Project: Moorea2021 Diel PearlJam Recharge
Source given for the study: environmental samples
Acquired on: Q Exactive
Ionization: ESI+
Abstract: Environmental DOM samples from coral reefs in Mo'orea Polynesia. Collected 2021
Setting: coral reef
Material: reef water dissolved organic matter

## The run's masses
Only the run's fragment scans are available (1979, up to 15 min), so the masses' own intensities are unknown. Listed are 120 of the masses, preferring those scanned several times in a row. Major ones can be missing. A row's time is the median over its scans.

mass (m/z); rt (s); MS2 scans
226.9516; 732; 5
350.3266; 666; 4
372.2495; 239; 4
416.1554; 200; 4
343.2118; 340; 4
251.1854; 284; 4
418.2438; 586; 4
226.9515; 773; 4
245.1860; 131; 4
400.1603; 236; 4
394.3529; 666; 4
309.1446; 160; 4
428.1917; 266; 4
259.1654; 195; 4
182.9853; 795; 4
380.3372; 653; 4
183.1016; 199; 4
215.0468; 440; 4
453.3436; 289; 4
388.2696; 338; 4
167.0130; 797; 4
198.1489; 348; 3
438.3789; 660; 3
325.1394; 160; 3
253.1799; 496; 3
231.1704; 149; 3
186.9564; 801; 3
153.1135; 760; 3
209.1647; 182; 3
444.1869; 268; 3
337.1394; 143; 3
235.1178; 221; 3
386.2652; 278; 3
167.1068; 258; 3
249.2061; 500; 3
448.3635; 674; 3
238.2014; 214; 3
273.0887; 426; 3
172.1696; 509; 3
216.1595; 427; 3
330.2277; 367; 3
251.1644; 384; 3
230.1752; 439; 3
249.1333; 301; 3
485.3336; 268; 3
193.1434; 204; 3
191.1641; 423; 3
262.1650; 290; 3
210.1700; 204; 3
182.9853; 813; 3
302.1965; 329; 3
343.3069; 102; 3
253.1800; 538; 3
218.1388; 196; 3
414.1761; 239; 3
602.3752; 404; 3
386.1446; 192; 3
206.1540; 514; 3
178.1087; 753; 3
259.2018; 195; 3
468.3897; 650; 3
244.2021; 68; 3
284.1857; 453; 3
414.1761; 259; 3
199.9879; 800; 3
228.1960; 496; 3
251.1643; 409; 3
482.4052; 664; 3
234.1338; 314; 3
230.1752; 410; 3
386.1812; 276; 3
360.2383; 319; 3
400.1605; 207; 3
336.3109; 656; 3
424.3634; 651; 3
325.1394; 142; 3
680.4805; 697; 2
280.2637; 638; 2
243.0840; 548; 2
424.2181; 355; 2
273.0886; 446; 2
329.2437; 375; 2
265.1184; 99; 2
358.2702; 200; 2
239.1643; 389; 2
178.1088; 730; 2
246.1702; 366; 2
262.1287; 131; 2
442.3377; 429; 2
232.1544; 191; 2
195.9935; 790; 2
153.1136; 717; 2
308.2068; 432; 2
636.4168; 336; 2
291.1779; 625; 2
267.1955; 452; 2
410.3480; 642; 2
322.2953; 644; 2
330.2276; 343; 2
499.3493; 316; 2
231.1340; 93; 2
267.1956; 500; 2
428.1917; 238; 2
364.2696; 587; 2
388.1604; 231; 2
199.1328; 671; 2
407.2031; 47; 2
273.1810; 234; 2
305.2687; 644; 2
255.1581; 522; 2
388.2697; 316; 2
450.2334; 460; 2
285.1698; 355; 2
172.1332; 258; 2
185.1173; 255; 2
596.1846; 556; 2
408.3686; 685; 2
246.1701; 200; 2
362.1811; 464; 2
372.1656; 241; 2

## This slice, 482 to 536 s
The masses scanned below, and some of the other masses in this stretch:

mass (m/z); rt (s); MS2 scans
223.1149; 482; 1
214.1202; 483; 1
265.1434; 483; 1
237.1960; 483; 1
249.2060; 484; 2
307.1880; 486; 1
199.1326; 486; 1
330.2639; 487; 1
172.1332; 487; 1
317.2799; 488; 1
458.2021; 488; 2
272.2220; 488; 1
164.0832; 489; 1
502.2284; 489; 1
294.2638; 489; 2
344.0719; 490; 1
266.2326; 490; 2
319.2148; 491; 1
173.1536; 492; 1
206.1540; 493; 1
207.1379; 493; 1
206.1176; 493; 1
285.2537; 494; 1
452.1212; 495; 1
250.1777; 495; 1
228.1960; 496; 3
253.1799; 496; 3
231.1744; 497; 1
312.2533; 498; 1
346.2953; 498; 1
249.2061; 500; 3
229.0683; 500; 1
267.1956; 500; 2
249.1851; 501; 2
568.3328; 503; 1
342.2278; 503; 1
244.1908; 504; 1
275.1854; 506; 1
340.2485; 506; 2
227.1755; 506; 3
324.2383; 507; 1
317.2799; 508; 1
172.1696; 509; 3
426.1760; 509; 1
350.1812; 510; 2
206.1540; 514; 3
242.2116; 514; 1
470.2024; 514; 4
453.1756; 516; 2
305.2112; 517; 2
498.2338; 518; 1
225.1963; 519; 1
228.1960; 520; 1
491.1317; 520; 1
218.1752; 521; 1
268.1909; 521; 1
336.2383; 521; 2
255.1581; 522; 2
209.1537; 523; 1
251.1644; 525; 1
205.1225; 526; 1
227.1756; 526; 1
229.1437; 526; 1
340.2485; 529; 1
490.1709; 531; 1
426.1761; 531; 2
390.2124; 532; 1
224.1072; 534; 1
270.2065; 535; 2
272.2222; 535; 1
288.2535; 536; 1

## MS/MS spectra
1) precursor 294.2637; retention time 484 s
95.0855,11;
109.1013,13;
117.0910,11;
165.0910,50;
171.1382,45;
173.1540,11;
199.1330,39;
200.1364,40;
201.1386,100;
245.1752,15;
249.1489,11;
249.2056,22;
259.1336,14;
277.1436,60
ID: Best ion formula, uncertain: C15H36NO4+. A better scan would help confirm this. Much of the strong signal is not assigned to this ion.

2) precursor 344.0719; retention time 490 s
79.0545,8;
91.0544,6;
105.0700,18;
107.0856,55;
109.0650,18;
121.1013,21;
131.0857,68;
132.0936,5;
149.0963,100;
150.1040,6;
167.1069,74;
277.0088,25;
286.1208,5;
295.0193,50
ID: Tentative formulas, best first: C15H19ClNO4S+ 0.13. Small ions: 131.0857 C10H11+, 121.1013 C9H13+, 109.0650 C7H9O+, 107.0856 C8H11+, 105.0700 C8H9+.

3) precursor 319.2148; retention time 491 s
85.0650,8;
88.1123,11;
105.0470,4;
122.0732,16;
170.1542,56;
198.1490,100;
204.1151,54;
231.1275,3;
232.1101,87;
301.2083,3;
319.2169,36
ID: Small ions: 170.1542 C10H20NO+, 88.1123 C5H14N+, 85.0650 C5H9O+.

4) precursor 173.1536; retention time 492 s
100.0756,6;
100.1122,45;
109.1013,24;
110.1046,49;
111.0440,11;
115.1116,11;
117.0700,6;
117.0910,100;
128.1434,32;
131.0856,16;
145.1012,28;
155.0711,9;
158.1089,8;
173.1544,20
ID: Assigned product ions: 117.0910 C6H13O2+, 115.1116 C7H15O+, 109.1013 C8H13+. C10H21O2+; most likely C10H20O2 as [M+H]+. No structure assigned.

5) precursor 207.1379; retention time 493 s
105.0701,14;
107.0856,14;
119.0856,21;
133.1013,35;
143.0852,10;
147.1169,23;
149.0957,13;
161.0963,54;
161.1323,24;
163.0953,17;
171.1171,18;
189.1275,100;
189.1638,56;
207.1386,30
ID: C13H19O2+; most likely C13H18O2 as [M+H]+. No structure assigned.

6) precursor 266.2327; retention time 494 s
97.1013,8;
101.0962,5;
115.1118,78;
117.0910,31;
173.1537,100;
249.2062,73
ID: [M+NH4]+ of C13H28O4, probably Tri(propylene glycol) butyl ether, CCCCOCC(C)OCC(C)OCC(C)O. Likely class: Organooxygen compounds.
Chance of each structure for C13H28O4 [M+NH4]+:
- Tri(propylene glycol) butyl ether, CCCCOCC(C)OCC(C)OCC(C)O 71%
- 3-[3-(3-butoxypropoxy)propoxy]propan-1-ol, CCCCOCCCOCCCOCCCO 8%
- something else 21%

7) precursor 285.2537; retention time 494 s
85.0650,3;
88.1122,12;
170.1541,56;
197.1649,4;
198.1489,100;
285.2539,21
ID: [M+H]+ of C16H32N2O2; best candidate, uncertain: N,N'-dipentylhexanediamide, CCCCCNC(=O)CCCCC(=O)NCCCCC. Likely class: Fatty Acyls.
Chance of each structure for C16H32N2O2 [M+H]+:
- N,N'-dipentylhexanediamide, CCCCCNC(=O)CCCCC(=O)NCCCCC 59%
- N,N'-bis(3-methylbutyl)hexanediamide, CC(C)CCNC(=O)CCCCC(=O)NCCC(C)C 6%
- something else 35%

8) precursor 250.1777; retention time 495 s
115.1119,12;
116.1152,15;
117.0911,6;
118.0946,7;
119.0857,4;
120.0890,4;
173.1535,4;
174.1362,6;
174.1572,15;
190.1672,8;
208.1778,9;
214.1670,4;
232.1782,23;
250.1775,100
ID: Ion formula C13H25NNaO2+; adduct and structure open. This ion alone may not settle the call.

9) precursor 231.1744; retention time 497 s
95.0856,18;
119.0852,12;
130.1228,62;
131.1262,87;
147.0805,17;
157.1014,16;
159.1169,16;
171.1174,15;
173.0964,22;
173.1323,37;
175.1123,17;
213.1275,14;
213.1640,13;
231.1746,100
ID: Ion formula C16H23O+; adduct and structure open.

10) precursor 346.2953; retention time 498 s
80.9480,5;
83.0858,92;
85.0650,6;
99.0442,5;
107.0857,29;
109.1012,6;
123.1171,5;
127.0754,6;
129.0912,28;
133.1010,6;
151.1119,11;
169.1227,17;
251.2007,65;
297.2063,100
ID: C19H40NO4+; most likely C19H36O4 as [M+NH4]+. No structure assigned.

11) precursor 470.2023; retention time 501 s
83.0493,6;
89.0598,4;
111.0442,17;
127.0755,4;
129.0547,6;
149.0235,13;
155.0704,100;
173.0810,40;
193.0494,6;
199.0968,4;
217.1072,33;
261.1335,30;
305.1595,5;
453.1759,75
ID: Fragment formulas: 453.1759 C22H29O10+, 155.0704 C8H11O3+. C22H32NO10+; most likely C22H28O10 as [M+NH4]+. No structure assigned. Likely class: Carboxylic acids and derivatives.
Chance of each structure for C22H28O10 [M+NH4]+:
- O=C1CCCCC(=O)OCCOCCOC(=O)c2ccccc2C(=O)OCCOCCO1 43%
- O=C1CCCCC(=O)OCCOCCOC(=O)c2cccc(c2)C(=O)OCCOCCO1 5%
- O=C1CCCCC(=O)OCCOC(=O)c2ccccc2C(=O)OCCOCCOCCO1 (in silico) 4%
- something else 48%

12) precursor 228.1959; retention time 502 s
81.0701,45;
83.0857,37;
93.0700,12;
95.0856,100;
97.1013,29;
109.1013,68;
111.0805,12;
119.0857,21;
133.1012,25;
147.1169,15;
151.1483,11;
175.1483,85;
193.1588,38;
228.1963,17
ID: Assigned ions: 175.1483 C13H19+, 109.1013 C8H13+, 95.0856 C7H11+, 81.0701 C6H9+. Ion formula C13H26NO2+; adduct and structure open. Likely class: Fatty Acyls.

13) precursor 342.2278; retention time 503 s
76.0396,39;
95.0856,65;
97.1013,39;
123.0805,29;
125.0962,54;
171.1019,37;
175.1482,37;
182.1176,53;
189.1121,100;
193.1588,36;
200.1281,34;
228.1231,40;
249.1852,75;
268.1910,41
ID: Peaks explained: 268.1910 C15H26NO3+, 249.1852 C16H25O2+, 189.1121 C9H17O4+, 182.1176 C10H16NO2+, 125.0962 C8H13O+, 95.0856 C7H11+. Tentatively the lipid FA 16:2;O2 amide of glycine (C18H31NO5, [M+H]+).

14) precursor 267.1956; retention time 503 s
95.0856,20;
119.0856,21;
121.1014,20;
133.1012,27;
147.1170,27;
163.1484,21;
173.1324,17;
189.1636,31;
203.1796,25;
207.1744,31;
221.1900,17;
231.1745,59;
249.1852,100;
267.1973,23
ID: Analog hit: 12,15-dihydroxy-7-methyl-8-oxabicyclo[11.3.0]hexadeca-2,10-dien-9-one | CC1CCCC=CC2CC(O)CC2C(O)C=CC(=O)O1 | [M+H-H2O]+ | delta +4.0313 | +H4. 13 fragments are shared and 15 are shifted. Ion formula C16H27O3+. The formula is firmer than the structure.

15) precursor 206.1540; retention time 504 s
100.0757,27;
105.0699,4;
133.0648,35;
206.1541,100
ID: C13H20NO+; most likely C13H19NO as [M+H]+. No structure assigned. Likely class: Benzene and substituted derivatives.

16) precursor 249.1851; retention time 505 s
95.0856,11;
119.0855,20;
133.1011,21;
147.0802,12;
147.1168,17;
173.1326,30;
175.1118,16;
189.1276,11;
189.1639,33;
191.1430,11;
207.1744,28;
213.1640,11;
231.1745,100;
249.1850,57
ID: Ion formula C16H25O2+; adduct and structure open.

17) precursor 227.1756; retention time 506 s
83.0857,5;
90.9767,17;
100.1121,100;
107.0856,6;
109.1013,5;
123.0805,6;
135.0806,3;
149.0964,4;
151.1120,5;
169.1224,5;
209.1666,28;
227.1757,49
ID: Ion formula C12H23N2O2+; adduct and structure open.

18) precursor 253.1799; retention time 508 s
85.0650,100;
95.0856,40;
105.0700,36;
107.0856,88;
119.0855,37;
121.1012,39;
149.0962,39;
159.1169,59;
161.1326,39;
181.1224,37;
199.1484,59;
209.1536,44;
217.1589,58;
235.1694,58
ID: Peaks explained: 199.1484 C15H19+, 159.1169 C12H15+, 107.0856 C8H11+, 85.0650 C5H9O+. C15H25O3+; most likely C15H24O3 as [M+H]+. No structure assigned.

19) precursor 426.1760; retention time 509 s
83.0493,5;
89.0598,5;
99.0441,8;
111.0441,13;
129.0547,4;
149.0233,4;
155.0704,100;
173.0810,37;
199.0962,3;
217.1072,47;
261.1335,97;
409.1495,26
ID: C20H28NO9+; most likely C20H24O9 as [M+NH4]+. No structure assigned. Likely class: Carboxylic acids and derivatives.
Chance of each structure for C20H24O9 [M+NH4]+:
- O=C1CCCCC(=O)OCCOC(=O)c2ccccc2C(=O)OCCOCCO1 42%
- O=C1CCCCC(=O)OCCOC(=O)c2cccc(c2)C(=O)OCCOCCO1 12%
- something else 46%

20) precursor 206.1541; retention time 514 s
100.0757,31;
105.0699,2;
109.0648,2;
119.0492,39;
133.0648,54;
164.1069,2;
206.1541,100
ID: C13H20NO+; most likely C13H19NO as [M+H]+. No structure assigned.

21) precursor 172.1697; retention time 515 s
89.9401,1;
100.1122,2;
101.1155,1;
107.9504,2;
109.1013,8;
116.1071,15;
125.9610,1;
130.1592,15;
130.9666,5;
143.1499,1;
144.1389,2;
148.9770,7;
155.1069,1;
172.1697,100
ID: C10H22NO+; most likely C10H21NO as [M+H]+. No structure assigned.
Chance of each structure for C10H21NO [M+H]+:
- N,N-Dibutylacetamide, CCCCN(CCCC)C(C)=O 12%
- something else 88%

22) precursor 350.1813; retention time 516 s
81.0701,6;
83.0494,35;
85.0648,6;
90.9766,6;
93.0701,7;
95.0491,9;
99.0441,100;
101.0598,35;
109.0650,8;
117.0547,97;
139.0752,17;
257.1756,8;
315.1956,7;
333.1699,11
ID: Ion formula C15H28NO8+; adduct and structure open.

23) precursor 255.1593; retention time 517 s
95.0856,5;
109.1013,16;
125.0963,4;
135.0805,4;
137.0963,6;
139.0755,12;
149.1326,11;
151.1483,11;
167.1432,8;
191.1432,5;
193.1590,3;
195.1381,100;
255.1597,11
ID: Fragment formulas: 195.1381 C12H19O2+, 167.1432 C11H19O+, 151.1483 C11H19+, 149.1326 C11H17+, 139.0755 C8H11O2+, 109.1013 C8H13+. Ion formula C14H23O4+; adduct and structure open.

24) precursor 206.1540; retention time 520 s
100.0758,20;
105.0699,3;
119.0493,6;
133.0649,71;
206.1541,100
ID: Fragments: 133.0649 C9H9O+, 119.0493 C8H7O+, 100.0758 C5H10NO+. C13H20NO+; most likely C13H19NO as [M+H]+. No structure assigned. Likely class: Benzene and substituted derivatives.

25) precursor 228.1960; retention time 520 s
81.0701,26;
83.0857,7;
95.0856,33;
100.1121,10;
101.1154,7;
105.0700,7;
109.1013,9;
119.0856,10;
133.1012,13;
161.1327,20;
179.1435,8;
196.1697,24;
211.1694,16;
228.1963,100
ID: Ion formula C13H26NO2+; adduct and structure open.

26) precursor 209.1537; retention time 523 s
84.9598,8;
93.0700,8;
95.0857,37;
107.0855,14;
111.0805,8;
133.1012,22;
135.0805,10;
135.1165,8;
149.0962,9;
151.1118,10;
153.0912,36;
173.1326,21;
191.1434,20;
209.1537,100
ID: Assigned ions: 191.1434 C13H19O+, 173.1326 C13H17+, 153.0912 C9H13O2+, 133.1012 C10H13+, 107.0855 C8H11+, 95.0857 C7H11+. Ion formula C13H21O2+; adduct and structure open.

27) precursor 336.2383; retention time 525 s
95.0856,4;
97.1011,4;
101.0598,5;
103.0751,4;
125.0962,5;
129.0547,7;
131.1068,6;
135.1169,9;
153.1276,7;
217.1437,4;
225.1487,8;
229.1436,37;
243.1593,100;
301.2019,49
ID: C16H34NO6+; most likely C16H30O6 as [M+NH4]+. No structure assigned.

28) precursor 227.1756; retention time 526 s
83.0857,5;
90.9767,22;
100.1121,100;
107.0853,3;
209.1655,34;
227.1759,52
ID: Ion formula C12H23N2O2+; adduct and structure open.

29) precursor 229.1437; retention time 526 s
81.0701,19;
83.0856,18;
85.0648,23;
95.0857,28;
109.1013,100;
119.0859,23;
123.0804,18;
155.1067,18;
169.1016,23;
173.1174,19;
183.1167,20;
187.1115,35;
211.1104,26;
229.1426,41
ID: Ion formula C12H21O4+; adduct and structure open.
Chance of each structure for C12H20O4 [M+H]+:
- 1,10-dimethyl ester-2-decenedioic acid, COC(=O)C=CCCCCCCC(=O)OC 16%
- dimethyl (E)-dec-3-enedioate, COC(=O)CC=CCCCCCC(=O)OC 5%
- COC(=O)C1CCC(C)(C(=O)OC)C1(C)C 4%
- something else 75%

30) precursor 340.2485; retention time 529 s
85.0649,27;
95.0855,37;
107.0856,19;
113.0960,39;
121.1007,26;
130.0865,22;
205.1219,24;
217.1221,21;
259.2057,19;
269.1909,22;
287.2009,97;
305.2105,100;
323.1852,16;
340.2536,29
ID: Assigned product ions: 305.2105 C19H29O3+, 287.2009 C19H27O2+, 121.1007 C9H13+, 113.0960 C7H13O+, 95.0855 C7H11+, 85.0649 C5H9O+. Ion formula C19H34NO4+; adduct and structure open.

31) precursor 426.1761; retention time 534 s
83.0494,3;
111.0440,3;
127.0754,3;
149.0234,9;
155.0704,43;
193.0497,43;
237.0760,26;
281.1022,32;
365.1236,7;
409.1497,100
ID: C20H28NO9+; most likely C20H24O9 as [M+NH4]+. No structure assigned. Likely class: Carboxylic acids and derivatives.
Chance of each structure for C20H24O9 [M+NH4]+:
- O=C1CCCCC(=O)OCCOC(=O)c2cccc(c2)C(=O)OCCOCCO1 10%
- O=C1CCCCC(=O)OCCOC(=O)c2ccccc2C(=O)OCCOCCO1 5%
- something else 85%

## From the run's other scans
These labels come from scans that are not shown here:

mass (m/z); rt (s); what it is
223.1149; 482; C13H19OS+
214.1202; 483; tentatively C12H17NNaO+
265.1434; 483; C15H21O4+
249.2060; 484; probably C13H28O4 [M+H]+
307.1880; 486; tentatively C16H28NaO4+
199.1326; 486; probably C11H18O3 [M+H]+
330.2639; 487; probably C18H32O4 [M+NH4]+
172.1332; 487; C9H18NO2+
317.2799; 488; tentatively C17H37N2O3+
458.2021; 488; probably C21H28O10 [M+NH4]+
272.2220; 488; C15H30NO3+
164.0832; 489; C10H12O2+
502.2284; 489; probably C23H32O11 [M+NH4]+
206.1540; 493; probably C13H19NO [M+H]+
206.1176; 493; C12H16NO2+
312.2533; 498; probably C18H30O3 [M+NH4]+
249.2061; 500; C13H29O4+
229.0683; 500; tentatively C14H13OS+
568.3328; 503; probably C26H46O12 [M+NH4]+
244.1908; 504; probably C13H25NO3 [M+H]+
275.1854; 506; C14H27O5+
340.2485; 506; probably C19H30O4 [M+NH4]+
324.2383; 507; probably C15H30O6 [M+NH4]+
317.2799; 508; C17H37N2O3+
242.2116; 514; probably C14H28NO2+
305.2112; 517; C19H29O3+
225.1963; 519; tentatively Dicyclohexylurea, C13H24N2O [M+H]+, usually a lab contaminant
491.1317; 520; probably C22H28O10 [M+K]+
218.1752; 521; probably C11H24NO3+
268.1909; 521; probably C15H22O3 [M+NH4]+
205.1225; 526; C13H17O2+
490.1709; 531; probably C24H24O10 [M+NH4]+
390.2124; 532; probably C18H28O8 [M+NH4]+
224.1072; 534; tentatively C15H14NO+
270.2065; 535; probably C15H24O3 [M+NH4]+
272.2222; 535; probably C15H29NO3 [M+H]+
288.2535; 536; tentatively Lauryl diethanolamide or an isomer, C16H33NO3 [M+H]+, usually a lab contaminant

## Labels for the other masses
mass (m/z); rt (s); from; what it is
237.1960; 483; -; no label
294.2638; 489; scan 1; tentatively C15H36NO4+ (the spectrum may be mixed)
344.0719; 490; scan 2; no label
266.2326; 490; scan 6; likely Tri(propylene glycol) butyl ether, C13H28O4 [M+NH4]+, usually a lab contaminant
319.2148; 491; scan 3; no label
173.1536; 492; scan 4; probably C10H20O2 [M+H]+
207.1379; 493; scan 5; probably C13H18O2 [M+H]+
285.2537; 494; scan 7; tentatively N,N'-dipentylhexanediamide, C16H32N2O2 [M+H]+, usually a lab contaminant
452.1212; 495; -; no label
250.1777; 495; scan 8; probably C13H25NNaO2+
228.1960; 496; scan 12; C13H26NO2+
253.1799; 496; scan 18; probably C15H24O3 [M+H]+
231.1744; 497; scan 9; C16H23O+
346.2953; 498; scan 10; probably C19H36O4 [M+NH4]+
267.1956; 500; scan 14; C16H27O3+
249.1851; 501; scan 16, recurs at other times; C16H25O2+ (perhaps background, or a peak's tail)
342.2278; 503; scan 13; tentatively FA 16:2;O2 amide of glycine, C18H31NO5 [M+H]+
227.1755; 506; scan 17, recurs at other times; C12H23N2O2+ (perhaps background, or a peak's tail)
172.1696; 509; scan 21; probably C10H21NO [M+H]+
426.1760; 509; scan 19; probably C20H24O9 [M+NH4]+
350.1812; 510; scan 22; C15H28NO8+
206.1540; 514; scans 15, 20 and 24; probably C13H19NO [M+H]+
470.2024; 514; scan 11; probably C22H28O10 [M+NH4]+
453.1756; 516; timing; probably [M+H]+ of the molecule that gives 470.2024 (C22H28O10)
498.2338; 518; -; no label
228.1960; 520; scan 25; C13H26NO2+
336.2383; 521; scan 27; probably C16H30O6 [M+NH4]+
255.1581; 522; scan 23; C14H23O4+
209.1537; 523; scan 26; C13H21O2+
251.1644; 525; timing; probably [M+H]+ of the molecule that gives 268.1909 (C15H22O3)
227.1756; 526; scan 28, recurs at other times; C12H23N2O2+ (perhaps background, or a peak's tail)
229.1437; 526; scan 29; C12H21O4+
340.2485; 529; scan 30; C19H34NO4+
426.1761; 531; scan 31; probably C20H24O9 [M+NH4]+

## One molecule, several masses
- At 514 s, 2 masses probably come from one molecule, C22H28O10: 470.2024 [M+NH4]+ and 453.1756 [M+H]+.
- At 521 s, 2 masses probably come from one molecule, C15H22O3: 268.1909 [M+NH4]+ and 251.1644 [M+H]+.